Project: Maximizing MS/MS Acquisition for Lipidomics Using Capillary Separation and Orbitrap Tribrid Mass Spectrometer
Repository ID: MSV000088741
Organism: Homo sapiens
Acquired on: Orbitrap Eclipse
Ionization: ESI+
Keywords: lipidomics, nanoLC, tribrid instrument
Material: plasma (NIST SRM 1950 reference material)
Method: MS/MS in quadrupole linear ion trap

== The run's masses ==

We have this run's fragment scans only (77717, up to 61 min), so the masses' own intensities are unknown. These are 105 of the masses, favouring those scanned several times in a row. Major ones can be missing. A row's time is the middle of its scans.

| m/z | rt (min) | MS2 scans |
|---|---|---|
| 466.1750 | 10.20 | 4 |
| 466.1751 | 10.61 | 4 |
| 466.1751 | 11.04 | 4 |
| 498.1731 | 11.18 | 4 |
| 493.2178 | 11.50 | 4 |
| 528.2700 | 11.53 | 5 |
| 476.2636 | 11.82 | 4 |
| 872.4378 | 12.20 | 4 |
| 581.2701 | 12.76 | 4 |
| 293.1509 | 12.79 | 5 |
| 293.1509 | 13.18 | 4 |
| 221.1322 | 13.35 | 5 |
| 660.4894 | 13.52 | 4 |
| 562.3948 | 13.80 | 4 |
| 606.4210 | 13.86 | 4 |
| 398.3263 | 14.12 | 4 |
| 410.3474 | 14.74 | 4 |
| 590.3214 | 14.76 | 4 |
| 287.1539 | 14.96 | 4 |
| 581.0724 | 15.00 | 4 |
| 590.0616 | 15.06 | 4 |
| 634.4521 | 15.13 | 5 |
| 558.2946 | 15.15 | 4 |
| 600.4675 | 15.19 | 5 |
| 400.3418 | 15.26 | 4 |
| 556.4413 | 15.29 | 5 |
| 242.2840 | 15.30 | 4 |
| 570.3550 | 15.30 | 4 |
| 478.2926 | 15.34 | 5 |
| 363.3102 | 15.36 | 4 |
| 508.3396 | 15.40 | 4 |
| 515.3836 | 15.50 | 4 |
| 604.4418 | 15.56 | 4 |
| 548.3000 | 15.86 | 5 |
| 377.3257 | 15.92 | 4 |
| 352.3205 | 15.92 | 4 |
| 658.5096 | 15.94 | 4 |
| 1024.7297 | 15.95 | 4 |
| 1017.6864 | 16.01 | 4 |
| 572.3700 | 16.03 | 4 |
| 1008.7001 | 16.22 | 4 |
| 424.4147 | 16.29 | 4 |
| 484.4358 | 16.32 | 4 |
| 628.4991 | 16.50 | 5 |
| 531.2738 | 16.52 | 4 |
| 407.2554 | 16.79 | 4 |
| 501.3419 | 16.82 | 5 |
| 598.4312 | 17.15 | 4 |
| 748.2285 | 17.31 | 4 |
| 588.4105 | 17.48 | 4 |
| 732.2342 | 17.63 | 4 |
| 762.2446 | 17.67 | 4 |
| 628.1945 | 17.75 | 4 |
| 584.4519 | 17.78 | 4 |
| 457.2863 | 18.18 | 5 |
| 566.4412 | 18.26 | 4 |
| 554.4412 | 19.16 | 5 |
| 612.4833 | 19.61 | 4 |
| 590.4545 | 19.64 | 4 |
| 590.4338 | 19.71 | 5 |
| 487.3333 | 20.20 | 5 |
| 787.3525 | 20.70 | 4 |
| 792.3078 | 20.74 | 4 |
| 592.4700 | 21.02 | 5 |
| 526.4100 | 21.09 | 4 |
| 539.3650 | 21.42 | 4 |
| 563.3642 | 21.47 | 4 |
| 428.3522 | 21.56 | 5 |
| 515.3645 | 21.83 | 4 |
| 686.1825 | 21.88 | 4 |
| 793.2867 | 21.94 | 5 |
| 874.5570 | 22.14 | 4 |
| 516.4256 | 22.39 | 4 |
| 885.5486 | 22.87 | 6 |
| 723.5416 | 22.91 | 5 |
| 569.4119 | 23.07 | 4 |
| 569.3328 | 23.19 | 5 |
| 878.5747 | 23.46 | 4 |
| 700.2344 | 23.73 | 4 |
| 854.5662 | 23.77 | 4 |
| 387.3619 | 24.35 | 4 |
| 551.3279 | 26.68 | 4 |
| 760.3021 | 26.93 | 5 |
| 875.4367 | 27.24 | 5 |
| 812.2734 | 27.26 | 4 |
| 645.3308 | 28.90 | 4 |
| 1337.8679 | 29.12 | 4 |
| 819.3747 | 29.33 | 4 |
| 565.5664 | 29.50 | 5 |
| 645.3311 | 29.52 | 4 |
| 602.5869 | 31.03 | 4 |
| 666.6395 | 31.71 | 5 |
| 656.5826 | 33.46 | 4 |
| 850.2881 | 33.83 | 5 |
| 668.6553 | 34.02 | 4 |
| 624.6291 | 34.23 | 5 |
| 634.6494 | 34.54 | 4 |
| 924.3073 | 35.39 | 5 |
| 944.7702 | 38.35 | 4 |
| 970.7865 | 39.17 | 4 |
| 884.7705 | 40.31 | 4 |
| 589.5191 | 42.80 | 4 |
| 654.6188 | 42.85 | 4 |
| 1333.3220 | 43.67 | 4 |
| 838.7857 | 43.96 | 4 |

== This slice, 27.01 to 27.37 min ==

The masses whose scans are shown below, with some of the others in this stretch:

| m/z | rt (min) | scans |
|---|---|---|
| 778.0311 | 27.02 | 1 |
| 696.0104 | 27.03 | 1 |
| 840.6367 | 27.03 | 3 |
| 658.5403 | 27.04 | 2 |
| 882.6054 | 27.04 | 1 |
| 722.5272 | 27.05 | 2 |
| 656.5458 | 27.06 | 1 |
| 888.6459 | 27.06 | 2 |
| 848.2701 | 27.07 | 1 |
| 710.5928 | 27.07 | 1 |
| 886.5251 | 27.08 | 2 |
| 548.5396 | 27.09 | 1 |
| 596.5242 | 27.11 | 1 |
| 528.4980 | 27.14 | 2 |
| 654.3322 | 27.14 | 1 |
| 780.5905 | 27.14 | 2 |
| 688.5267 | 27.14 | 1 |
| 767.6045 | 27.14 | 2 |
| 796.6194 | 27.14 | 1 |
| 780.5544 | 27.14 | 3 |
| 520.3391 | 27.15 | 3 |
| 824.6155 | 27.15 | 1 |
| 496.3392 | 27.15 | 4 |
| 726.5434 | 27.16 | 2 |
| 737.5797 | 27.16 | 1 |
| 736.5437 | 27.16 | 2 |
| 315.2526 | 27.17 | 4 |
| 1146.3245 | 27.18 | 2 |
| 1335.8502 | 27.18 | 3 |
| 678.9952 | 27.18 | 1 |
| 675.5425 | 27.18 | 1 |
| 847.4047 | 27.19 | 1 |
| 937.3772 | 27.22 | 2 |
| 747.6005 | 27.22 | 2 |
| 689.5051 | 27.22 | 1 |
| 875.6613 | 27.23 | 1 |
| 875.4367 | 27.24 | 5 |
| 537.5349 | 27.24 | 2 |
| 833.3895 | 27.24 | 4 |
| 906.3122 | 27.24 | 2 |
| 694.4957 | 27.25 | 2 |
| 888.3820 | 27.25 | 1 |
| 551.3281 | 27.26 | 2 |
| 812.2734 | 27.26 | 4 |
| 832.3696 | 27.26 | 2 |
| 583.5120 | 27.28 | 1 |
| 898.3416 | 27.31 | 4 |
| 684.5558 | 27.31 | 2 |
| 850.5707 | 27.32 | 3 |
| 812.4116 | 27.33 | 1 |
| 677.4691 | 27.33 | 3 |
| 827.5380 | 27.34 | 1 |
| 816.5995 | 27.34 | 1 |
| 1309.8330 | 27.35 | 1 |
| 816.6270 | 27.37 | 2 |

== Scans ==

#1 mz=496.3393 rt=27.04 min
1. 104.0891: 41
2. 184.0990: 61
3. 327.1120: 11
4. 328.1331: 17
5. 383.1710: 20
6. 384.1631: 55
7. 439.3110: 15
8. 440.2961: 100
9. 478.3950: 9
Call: The ion is C24H51NO7P+. A better scan would help confirm this. Much of the strong signal is not assigned to this ion.

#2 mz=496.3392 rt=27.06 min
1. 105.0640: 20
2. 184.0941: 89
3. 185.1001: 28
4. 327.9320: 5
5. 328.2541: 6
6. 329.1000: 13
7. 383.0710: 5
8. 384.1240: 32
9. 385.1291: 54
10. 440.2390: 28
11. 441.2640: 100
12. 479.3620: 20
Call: Tentative composition C24H51NO7P+. A better scan would help confirm this. Much of the strong signal is not assigned to this ion.

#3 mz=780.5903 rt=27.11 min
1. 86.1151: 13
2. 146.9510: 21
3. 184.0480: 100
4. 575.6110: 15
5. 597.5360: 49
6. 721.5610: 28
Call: A weak lead: PE 40:3, C45H84NO8P, [M+H-H2O]+. A better scan would help confirm this. Estimated probability 0.69.
Fragment ions: m/z 575.6110 C40H79O+

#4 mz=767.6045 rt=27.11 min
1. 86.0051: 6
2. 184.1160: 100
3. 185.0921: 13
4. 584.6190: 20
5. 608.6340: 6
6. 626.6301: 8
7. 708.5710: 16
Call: The ion is C42H85N2NaO6P+. This ion alone may not settle the call. Much of the strong signal is not assigned to this ion.

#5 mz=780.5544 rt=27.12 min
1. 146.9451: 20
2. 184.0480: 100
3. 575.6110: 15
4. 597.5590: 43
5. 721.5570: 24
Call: Tentative composition C44H79NO8P+. Estimated probability 0.82.
Fragment ions: m/z 597.5590 C41H73O2+

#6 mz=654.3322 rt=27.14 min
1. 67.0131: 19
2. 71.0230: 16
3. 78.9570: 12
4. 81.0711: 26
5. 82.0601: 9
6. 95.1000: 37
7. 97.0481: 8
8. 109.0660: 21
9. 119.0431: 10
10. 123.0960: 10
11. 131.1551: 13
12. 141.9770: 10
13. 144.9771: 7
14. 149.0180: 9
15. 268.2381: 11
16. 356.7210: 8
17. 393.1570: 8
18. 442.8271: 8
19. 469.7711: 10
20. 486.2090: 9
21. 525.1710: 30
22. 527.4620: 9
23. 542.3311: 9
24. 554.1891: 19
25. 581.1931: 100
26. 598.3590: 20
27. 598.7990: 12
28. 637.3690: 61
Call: No confident formula. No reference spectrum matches.

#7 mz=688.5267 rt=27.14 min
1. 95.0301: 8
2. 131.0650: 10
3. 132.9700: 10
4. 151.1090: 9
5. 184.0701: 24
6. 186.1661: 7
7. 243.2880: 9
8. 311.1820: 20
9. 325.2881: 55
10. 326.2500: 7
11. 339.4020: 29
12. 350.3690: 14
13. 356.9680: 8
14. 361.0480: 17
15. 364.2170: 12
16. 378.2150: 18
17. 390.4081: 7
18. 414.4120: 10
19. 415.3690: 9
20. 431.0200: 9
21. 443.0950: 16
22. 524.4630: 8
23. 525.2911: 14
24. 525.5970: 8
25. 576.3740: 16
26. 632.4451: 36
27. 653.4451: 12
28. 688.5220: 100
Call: Tentative composition C38H75NO7P+.

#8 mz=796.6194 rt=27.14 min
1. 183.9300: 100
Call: Tentative composition C46H87NO7P+. This ion alone may not settle the call. Much of the strong signal is not assigned to this ion.

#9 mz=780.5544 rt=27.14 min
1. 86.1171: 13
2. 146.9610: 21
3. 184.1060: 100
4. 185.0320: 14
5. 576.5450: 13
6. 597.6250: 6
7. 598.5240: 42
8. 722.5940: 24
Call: Tentative composition C44H79NO8P+. Much of the strong signal is not assigned to this ion.

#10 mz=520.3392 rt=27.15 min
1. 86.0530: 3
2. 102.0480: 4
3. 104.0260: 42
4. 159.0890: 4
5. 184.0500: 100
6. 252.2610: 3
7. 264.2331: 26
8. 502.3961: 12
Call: Tentative composition C26H51NO7P+. A better scan would help confirm this.

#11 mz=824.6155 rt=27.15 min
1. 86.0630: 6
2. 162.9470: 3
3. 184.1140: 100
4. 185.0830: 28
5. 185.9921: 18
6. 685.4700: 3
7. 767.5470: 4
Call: The ion is C47H87NO8P+. A better scan would help confirm this. Much of the strong signal is not assigned to this ion.

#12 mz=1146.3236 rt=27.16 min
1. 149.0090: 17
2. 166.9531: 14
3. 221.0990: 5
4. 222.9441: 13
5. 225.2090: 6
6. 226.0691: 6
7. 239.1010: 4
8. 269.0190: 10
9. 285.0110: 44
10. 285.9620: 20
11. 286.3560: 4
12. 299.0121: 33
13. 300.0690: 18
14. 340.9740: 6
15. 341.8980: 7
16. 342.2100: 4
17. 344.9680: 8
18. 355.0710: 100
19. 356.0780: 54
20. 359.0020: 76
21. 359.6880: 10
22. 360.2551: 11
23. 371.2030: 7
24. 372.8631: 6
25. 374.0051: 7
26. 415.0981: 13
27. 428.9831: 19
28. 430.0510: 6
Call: Reads as siloxane background ion. A better scan would help confirm this. Estimated probability 0.93.

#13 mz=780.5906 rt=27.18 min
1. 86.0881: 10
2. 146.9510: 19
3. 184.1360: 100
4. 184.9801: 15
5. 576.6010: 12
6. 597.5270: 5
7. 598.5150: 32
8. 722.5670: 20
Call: Probably PE 40:3, C45H84NO8P, as [M+H-H2O]+.

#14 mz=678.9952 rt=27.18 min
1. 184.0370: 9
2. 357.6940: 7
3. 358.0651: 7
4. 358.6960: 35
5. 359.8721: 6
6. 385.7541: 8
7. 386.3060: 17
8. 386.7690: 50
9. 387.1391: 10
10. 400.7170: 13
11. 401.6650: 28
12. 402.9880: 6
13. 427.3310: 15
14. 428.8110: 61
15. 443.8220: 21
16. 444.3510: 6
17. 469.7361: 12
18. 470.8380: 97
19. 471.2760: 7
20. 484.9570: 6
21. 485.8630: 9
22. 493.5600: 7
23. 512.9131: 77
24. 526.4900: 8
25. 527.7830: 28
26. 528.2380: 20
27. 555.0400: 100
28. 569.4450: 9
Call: Reads as inorganic or metal-containing ion. Estimated probability 0.65.

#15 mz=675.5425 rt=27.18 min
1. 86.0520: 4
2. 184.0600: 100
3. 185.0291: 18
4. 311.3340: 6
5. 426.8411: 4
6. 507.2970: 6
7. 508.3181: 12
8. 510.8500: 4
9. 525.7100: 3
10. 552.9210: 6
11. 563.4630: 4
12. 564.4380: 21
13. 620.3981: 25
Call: Tentative composition C37H76N2O6P+.

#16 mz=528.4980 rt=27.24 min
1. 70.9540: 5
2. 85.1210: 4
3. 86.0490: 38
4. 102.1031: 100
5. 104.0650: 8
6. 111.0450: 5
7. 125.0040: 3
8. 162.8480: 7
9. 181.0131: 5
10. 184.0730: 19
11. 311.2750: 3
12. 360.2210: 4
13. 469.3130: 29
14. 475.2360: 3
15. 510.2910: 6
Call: Tentative composition C32H66NO4+. Estimated probability 0.54.

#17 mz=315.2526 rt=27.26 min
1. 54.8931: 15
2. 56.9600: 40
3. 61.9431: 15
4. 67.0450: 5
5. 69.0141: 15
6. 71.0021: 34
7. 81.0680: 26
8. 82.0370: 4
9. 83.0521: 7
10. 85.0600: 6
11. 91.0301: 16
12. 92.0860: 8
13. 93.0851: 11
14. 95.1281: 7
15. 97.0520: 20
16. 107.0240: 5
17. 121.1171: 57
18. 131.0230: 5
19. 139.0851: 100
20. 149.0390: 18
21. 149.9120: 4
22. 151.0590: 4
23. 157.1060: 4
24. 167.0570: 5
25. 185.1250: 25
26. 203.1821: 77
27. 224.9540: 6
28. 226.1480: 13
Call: The ion is C18H35O4+. A better scan would help confirm this. Much of the strong signal is not assigned to this ion.

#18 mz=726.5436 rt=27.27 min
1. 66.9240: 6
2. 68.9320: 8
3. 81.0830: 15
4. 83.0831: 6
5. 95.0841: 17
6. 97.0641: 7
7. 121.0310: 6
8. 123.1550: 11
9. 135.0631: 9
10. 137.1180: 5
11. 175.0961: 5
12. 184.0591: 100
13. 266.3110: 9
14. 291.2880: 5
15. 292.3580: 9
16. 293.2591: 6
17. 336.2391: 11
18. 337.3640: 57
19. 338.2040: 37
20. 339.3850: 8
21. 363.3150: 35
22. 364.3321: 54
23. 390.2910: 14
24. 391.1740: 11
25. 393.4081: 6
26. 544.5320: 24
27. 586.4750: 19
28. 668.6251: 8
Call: Tentative composition C41H77NO7P+.

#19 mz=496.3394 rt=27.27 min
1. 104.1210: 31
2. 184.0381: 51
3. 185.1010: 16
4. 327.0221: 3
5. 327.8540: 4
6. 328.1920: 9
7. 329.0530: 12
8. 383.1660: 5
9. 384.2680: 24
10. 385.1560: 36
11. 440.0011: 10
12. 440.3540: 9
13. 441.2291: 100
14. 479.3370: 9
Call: The ion is C24H51NO7P+. A better scan would help confirm this. Much of the strong signal is not assigned to this ion.

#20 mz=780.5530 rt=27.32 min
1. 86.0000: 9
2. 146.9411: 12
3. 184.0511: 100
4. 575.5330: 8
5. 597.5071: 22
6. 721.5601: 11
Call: Probably PC 36:5, C44H78NO8P, as [M+H]+. Estimated probability 0.75.

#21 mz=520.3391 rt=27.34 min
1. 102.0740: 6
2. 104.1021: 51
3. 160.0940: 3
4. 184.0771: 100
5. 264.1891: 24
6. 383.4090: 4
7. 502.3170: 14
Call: Tentative composition C26H51NO7P+. A better scan would help confirm this.

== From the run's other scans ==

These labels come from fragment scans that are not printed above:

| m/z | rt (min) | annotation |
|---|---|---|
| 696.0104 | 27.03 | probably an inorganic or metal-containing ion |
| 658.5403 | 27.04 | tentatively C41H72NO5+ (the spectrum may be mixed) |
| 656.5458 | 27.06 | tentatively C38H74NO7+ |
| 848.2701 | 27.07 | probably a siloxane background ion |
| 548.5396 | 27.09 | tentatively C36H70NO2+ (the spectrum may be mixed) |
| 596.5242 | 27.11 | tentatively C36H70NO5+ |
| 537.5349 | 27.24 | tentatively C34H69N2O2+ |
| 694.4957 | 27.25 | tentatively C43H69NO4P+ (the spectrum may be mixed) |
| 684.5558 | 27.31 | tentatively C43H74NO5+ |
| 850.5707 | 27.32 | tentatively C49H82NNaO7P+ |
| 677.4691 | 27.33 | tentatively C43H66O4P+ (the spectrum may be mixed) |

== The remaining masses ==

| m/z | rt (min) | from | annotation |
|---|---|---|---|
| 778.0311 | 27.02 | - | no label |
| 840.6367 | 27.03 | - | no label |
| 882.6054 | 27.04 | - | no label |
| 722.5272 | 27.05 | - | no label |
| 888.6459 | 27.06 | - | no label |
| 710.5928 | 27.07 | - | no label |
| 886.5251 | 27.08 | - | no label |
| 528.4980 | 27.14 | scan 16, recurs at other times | tentatively C32H66NO4+ (perhaps background, or a peak's tail) |
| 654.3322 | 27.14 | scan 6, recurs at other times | no label (perhaps background, or a peak's tail) |
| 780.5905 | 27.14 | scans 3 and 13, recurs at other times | likely PE 40:3, C45H84NO8P [M+H-H2O]+ (perhaps background, or a peak's tail) |
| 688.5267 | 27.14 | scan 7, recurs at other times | tentatively C38H75NO7P+ (perhaps background, or a peak's tail) |
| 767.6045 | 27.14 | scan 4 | probably C42H85N2NaO6P+ (the spectrum may be mixed) |
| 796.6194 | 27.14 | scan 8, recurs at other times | tentatively C46H87NO7P+ (the spectrum may be mixed) (perhaps background, or a peak's tail) |
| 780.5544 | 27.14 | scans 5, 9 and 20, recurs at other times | likely PC 36:5, C44H78NO8P [M+H]+ (perhaps background, or a peak's tail) |
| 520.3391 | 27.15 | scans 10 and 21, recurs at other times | tentatively C26H51NO7P+ (perhaps background, or a peak's tail) |
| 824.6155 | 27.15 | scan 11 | probably C47H87NO8P+ (the spectrum may be mixed) |
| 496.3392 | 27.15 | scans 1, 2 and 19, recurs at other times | probably C24H51NO7P+ (the spectrum may be mixed) (perhaps background, or a peak's tail) |
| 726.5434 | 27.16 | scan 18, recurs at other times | tentatively C41H77NO7P+ (perhaps background, or a peak's tail) |
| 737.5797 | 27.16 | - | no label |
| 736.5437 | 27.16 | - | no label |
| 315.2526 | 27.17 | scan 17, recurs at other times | probably C18H35O4+ (the spectrum may be mixed) (perhaps background, or a peak's tail) |
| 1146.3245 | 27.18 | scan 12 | probably a siloxane background ion |
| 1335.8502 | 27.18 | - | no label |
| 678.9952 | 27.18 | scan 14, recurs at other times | probably an inorganic or metal-containing ion (perhaps background, or a peak's tail) |
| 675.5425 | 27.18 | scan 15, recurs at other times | tentatively C37H76N2O6P+ (perhaps background, or a peak's tail) |
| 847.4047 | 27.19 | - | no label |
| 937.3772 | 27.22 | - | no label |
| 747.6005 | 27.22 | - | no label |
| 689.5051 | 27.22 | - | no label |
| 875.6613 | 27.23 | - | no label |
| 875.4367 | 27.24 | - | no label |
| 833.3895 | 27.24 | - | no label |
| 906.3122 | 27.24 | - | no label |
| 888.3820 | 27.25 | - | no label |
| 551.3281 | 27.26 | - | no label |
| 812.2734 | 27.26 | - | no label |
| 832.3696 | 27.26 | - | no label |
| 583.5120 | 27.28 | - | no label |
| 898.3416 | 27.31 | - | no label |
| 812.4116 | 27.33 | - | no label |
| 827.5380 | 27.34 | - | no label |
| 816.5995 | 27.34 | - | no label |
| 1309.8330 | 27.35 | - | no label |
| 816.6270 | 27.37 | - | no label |